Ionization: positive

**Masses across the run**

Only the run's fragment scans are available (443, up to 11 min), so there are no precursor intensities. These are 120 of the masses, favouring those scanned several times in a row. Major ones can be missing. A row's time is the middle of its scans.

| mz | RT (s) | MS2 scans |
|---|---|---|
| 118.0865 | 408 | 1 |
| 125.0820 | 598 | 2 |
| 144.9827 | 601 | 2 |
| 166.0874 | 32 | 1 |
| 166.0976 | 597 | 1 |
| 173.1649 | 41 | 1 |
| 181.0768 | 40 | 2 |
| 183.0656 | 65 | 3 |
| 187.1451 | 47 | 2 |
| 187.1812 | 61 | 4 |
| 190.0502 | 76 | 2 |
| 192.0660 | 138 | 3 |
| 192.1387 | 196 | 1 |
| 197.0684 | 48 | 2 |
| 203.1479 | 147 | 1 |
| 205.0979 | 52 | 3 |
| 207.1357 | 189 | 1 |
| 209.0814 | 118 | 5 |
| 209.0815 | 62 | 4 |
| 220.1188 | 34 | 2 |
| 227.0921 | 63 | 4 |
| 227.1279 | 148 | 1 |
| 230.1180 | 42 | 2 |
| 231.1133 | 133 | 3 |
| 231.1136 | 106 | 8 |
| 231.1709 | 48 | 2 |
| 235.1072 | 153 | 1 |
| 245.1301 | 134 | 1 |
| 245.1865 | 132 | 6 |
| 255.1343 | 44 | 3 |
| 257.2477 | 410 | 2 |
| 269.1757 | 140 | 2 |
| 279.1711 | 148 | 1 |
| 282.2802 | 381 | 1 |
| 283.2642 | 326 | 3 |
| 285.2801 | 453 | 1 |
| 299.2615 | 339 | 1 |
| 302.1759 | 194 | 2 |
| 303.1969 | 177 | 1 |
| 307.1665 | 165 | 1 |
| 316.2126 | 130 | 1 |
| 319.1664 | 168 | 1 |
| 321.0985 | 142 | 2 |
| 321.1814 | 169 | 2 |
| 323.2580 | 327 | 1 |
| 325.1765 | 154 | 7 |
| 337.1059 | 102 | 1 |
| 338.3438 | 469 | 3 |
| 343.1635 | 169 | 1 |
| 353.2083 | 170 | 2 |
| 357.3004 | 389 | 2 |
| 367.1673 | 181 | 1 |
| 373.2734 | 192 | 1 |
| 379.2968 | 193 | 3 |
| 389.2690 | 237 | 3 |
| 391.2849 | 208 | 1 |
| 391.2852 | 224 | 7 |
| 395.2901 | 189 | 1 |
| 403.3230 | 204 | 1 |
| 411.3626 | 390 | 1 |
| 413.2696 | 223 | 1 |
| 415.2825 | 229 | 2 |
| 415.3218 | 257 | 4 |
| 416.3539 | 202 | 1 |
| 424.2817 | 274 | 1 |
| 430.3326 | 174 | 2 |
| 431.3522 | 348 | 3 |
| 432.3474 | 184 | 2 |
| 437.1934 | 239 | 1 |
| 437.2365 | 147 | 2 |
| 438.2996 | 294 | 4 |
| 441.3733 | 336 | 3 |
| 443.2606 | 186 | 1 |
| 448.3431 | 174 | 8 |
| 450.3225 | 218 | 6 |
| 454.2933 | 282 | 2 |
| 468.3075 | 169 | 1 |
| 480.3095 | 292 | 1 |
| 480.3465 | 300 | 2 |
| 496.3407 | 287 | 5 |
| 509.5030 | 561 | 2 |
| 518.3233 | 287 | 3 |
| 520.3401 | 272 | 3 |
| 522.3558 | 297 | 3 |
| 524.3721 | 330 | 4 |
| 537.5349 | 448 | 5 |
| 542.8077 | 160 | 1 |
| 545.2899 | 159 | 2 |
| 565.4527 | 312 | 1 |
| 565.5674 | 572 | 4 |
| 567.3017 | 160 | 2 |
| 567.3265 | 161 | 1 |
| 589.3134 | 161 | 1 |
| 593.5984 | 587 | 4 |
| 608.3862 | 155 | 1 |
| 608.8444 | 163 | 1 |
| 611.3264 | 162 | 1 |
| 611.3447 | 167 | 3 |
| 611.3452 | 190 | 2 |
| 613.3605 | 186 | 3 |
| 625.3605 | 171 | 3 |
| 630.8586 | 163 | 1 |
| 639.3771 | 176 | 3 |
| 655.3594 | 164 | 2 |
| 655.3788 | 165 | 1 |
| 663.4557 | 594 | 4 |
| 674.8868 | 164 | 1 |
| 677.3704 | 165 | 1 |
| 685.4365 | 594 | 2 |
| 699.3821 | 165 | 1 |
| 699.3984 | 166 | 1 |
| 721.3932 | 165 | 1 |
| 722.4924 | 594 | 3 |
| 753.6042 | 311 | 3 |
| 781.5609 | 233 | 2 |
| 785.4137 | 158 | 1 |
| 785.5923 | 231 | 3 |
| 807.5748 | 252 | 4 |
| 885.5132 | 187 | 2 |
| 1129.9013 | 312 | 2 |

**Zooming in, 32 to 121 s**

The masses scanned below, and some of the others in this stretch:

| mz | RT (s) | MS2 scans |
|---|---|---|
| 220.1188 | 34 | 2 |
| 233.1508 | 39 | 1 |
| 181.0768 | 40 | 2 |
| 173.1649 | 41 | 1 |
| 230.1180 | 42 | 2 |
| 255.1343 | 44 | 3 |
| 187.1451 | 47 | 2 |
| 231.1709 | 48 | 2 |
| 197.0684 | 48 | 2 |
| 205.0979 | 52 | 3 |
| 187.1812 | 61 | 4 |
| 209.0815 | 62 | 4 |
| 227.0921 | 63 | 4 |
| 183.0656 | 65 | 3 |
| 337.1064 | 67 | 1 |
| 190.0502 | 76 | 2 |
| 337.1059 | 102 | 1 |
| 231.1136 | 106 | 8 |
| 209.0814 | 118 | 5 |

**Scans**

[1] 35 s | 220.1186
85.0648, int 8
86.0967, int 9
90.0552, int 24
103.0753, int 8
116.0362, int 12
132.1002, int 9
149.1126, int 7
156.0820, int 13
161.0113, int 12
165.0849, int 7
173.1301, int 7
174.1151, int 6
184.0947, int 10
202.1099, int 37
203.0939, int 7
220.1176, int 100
Peaks explained: 103.0753 C5H11O2+, 90.0552 C3H8NO2+, 86.0967 C5H12N+, 85.0648 C5H9O+. Ion formula C9H18NO5+; adduct and structure open.

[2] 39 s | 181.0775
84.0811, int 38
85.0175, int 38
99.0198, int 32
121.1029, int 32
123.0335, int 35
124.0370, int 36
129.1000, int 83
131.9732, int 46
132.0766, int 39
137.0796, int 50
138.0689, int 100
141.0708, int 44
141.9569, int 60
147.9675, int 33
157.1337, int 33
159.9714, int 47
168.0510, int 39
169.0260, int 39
No confident match or formula.

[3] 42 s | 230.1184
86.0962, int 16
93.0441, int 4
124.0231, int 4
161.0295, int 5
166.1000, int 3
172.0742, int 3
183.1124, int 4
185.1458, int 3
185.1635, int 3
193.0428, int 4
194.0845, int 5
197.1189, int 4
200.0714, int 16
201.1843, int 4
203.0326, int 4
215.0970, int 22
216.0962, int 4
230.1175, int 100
Ion formula C14H16NO2+; adduct and structure open. A better scan would help confirm this.

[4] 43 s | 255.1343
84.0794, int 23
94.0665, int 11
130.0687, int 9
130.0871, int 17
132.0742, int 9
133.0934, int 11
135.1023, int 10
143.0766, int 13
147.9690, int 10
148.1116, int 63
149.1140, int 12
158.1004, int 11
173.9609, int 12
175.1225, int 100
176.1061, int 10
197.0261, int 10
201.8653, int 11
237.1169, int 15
Peaks explained: 176.1061 C11H14NO+, 175.1225 C11H15N2+, 148.1116 C10H14N+, 130.0871 C6H12NO2+. [M+H]+ of C12H18N2O4, probably pyrraline, NC(CCCCn1c(C=O)ccc1CO)C(=O)O. Confidence 0.80. Likely class: Carboxylic acids and derivatives.
Possible structures for C12H18N2O4 [M+H]+ (probability):
- 0.80 pyrraline, NC(CCCCn1c(C=O)ccc1CO)C(=O)O
- 0.20 none of these

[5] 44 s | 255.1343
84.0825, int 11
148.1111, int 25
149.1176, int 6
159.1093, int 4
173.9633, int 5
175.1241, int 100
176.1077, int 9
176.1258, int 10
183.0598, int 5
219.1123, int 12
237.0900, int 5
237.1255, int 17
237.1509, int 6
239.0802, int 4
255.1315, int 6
Ion formula C12H19N2O4+; adduct and structure open. A better scan would help confirm this.

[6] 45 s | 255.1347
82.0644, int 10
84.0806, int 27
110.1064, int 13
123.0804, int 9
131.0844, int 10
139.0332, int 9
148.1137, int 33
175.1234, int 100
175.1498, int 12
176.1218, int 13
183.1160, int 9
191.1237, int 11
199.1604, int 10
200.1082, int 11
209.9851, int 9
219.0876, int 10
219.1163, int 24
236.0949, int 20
Peaks explained: 175.1234 C11H15N2+, 84.0806 C5H10N+. [M+H]+ of C12H18N2O4; a weak lead is pyrraline, NC(CCCCn1c(C=O)ccc1CO)C(=O)O or something close to it. Confidence 0.66.
Possible structures for C12H18N2O4 [M+H]+ (probability):
- 0.47 pyrraline, NC(CCCCn1c(C=O)ccc1CO)C(=O)O
- 0.53 none of these

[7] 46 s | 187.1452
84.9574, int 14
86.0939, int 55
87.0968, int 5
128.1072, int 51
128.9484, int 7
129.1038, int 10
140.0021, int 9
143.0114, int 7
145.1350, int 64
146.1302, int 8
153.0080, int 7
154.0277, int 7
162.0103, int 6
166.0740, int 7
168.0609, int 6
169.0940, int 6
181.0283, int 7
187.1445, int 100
Ion formula C9H19N2O2+; adduct and structure open. A better scan would help confirm this.

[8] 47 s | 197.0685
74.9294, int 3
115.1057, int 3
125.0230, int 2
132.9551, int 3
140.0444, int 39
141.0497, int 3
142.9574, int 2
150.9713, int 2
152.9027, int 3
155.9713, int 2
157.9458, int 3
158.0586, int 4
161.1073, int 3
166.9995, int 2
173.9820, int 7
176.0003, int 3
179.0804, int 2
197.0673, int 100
[M+H]+ of C7H8N4O3; a weak lead is 1,7-dimethyluric acid, Cn1c(=O)[nH]c2[nH]c(=O)n(C)c2c1=O or something close to it. A better scan would help confirm this. Confidence 0.52.
Possible structures for C7H8N4O3 [M+H]+ (probability):
- 0.34 1,7-dimethyluric acid, Cn1c(=O)[nH]c2[nH]c(=O)n(C)c2c1=O
- 0.11 1,9-dimethyluric acid, Cn1c(=O)[nH]c2c([nH]c(=O)n2C)c1=O
- 0.55 none of these

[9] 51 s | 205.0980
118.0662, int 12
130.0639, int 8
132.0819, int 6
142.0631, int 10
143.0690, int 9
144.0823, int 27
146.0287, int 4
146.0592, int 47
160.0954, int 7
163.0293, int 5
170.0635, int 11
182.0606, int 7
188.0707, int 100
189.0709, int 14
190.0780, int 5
[M+H]+ of C11H12N2O2, probably Tryptophan, NC(Cc1c[nH]c2ccccc12)C(=O)O. Confidence 0.87. Likely class: Indoles and derivatives. A better scan would help confirm this.
Possible structures for C11H12N2O2 [M+H]+ (probability):
- 0.87 Tryptophan, NC(Cc1c[nH]c2ccccc12)C(=O)O
- 0.13 none of these

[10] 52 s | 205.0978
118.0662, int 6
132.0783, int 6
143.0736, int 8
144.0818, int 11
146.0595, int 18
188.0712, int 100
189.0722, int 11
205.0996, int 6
[M+H]+ of C11H12N2O2, probably Tryptophan, NC(Cc1c[nH]c2ccccc12)C(=O)O. Confidence 0.85. Likely class: Indoles and derivatives. A better scan would help confirm this.
Possible structures for C11H12N2O2 [M+H]+ (probability):
- 0.85 Tryptophan, NC(Cc1c[nH]c2ccccc12)C(=O)O
- 0.15 none of these

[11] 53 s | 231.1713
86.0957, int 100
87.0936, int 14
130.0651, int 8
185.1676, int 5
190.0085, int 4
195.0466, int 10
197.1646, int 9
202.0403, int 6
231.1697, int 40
Ion C11H23N2O3+, likely [M+H]+ of C11H22N2O3; structure open. Confidence 0.86. Likely class: Carboxylic acids and derivatives.
Possible structures for C11H22N2O3 [M+H]+ (probability):
- 0.11 Leucylvaline, CC(C)CC(N)C(=O)NC(C(=O)O)C(C)C
- 0.89 none of these

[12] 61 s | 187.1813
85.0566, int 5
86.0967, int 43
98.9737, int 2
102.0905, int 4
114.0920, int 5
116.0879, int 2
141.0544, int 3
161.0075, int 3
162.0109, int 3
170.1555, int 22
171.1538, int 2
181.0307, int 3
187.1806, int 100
Ion C10H23N2O+, likely [M+H]+ of C10H22N2O; structure open. A better scan would help confirm this. Confidence 0.92.
Possible structures for C10H22N2O [M+H]+ (probability):
- 0.06 C5:0 Cadaverine, CCCCC(=O)NCCCCCN (in silico)
- 0.04 N-(5-aminopentyl)-3-methylbutanamide, CC(C)CC(=O)NCCCCCN (in silico)
- 0.90 none of these

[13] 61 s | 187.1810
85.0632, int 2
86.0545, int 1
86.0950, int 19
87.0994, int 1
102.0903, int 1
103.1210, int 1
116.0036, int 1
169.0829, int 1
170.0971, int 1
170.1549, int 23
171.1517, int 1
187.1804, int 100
Ion C10H23N2O+, likely [M+H]+ of C10H22N2O; structure open. A better scan would help confirm this. Confidence 0.92.

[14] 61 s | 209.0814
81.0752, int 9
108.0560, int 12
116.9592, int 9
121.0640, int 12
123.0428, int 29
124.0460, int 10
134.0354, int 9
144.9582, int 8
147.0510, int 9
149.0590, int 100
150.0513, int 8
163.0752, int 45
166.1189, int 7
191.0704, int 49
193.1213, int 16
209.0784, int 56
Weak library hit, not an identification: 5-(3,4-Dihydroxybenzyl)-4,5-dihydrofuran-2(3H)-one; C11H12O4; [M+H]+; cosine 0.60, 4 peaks. Formula candidates: C11H13O4+, score 0.93. Top candidate: [M+H]+ of C11H12O4. Under C11H13O4+: fragments: 191.0704 C11H11O3+, 149.0590 C9H9O2+. Losses from the precursor: H2O to 191.0704, CH2O2 to 163.0752, C2H4O2 to 149.0590.

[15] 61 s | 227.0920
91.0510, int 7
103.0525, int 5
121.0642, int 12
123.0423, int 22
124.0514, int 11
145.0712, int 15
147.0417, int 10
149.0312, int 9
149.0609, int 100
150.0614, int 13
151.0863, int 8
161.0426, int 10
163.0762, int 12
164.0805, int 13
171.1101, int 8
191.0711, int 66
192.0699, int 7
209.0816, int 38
Best ion formula, uncertain: C11H15O5+. This ion alone may not settle the call.

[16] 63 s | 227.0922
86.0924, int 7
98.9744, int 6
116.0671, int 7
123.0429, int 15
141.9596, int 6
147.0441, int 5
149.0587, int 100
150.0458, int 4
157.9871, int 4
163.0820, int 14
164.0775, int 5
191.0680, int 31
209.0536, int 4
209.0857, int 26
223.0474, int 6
Best ion formula, uncertain: C11H15O5+. This ion alone may not settle the call. Confidence 0.64.

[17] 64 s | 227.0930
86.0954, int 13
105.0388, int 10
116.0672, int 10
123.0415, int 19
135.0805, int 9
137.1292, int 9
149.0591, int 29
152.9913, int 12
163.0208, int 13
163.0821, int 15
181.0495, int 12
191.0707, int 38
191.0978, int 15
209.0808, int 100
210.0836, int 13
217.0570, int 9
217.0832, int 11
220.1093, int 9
Losses from the precursor: 2 H2O to 191.0707. Fragments with one fitting formula: 86.0954 C5H12N+.

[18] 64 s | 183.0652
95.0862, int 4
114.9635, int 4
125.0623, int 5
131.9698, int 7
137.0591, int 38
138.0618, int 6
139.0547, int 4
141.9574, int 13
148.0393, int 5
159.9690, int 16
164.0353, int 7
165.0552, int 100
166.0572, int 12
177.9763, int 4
Ion C9H11O4+, likely [M+H]+ of C9H10O4; structure open. A better scan would help confirm this. Confidence 0.93.

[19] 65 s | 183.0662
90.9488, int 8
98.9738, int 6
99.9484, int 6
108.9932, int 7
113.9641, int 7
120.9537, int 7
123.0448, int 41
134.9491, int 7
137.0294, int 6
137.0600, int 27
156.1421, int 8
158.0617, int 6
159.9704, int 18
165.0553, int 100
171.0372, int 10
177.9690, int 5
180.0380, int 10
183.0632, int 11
Ion C9H11O4+, likely [M+H]+ of C9H10O4; structure open. A better scan would help confirm this. Confidence 0.92.

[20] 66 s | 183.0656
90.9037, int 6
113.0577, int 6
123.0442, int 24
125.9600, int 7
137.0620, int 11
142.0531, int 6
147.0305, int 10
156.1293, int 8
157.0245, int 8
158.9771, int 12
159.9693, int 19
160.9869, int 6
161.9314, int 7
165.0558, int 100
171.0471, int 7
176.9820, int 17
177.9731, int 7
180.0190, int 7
Ion C9H11O4+, likely [M+H]+ of C9H10O4; structure open.

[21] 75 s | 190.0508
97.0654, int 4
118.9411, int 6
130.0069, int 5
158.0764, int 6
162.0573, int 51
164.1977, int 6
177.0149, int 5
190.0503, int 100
Best ion formula, uncertain: C10H8NO3+. A better scan would help confirm this.

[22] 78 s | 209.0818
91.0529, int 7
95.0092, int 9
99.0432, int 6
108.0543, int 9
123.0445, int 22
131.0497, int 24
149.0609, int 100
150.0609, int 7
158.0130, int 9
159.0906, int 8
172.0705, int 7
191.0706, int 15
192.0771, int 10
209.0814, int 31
Best ion formula, uncertain: C11H13O4+. This ion alone may not settle the call.

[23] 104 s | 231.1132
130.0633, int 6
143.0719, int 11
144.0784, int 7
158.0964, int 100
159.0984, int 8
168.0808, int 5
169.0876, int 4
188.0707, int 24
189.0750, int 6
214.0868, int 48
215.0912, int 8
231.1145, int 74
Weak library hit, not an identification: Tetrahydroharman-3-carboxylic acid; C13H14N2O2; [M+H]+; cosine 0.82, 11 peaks. Formula candidates: C13H15N2O2+, score 0.96. Top candidate: [M+H]+ of C13H14N2O2. Under C13H15N2O2+: fragments: 214.0868 C13H12NO2+, 188.0707 C11H10NO2+, 168.0808 C12H10N+, 158.0964 C11H12N+. Losses from the precursor: NH3 to 214.0868.

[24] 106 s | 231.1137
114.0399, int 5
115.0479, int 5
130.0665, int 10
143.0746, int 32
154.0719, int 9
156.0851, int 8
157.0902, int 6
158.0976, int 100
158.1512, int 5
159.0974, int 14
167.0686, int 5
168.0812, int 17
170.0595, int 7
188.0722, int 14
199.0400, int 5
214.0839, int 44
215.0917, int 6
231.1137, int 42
Ion formula C13H15N2O2+; adduct and structure open. A better scan would help confirm this.

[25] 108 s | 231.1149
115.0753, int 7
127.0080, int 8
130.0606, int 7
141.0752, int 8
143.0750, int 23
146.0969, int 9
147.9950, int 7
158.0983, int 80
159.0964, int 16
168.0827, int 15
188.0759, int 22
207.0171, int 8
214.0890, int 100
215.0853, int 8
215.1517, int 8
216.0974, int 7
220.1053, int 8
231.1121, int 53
Losses from the precursor: NH3 to 214.0890. Fragments with one fitting formula: 146.0969 C10H12N+.

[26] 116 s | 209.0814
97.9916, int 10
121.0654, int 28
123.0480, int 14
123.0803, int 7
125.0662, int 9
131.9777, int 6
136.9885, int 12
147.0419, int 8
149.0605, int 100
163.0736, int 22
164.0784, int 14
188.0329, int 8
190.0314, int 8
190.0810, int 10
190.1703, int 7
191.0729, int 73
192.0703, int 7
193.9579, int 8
Losses from the precursor: C2H4O2 to 149.0605. Fragments with one fitting formula: 121.0654 C8H9O+.

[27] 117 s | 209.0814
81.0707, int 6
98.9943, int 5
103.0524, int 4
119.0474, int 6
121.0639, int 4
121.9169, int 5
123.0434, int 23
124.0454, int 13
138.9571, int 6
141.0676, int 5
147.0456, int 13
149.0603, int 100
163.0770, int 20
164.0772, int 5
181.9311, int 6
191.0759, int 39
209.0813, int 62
Best ion formula, uncertain: C11H13O4+. This spectrum alone may not be enough to confirm it. Confidence 0.84.

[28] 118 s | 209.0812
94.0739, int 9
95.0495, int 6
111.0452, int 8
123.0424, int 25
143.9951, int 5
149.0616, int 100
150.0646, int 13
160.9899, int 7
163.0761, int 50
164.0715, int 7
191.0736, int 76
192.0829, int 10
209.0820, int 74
Best ion formula, uncertain: C11H13O4+. This spectrum alone may not be enough to confirm it.

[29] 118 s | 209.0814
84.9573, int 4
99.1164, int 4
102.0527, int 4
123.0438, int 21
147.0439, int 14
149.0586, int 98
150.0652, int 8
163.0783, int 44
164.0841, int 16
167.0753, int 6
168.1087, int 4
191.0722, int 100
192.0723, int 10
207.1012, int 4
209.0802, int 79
Best ion formula, uncertain: C11H13O4+. This spectrum alone may not be enough to confirm it.

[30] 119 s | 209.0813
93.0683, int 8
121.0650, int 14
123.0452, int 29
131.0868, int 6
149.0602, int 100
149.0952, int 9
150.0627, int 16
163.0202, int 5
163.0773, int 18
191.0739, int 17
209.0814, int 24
Best ion formula, uncertain: C11H13O4+. This spectrum alone may not be enough to confirm it. Confidence 0.84.

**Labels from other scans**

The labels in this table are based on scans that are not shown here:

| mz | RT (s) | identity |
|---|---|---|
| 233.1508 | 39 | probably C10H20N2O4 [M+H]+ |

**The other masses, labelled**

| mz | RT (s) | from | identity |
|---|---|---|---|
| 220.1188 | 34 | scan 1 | probably C9H18NO5+ |
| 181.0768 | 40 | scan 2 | not assigned |
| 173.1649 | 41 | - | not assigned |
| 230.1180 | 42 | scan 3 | probably C14H16NO2+ |
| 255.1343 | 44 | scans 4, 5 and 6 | likely pyrraline, C12H18N2O4 [M+H]+ |
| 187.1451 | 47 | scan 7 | probably C9H19N2O2+ |
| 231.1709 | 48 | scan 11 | probably C11H22N2O3 [M+H]+ |
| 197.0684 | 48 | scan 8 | tentatively 1,7-dimethyluric acid or an isomer, C7H8N4O3 [M+H]+ |
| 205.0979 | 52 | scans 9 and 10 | likely Tryptophan, C11H12N2O2 [M+H]+ |
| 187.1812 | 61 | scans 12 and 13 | probably C10H22N2O [M+H]+ |
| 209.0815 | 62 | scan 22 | tentatively C11H13O4+ |
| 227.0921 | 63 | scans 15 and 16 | tentatively C11H15O5+ |
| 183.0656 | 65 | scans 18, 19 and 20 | probably C9H10O4 [M+H]+ |
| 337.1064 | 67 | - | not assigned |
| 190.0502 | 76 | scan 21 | tentatively C10H8NO3+ |
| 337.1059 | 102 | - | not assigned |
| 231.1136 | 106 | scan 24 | probably C13H15N2O2+ |
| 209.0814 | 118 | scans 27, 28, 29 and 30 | tentatively C11H13O4+ |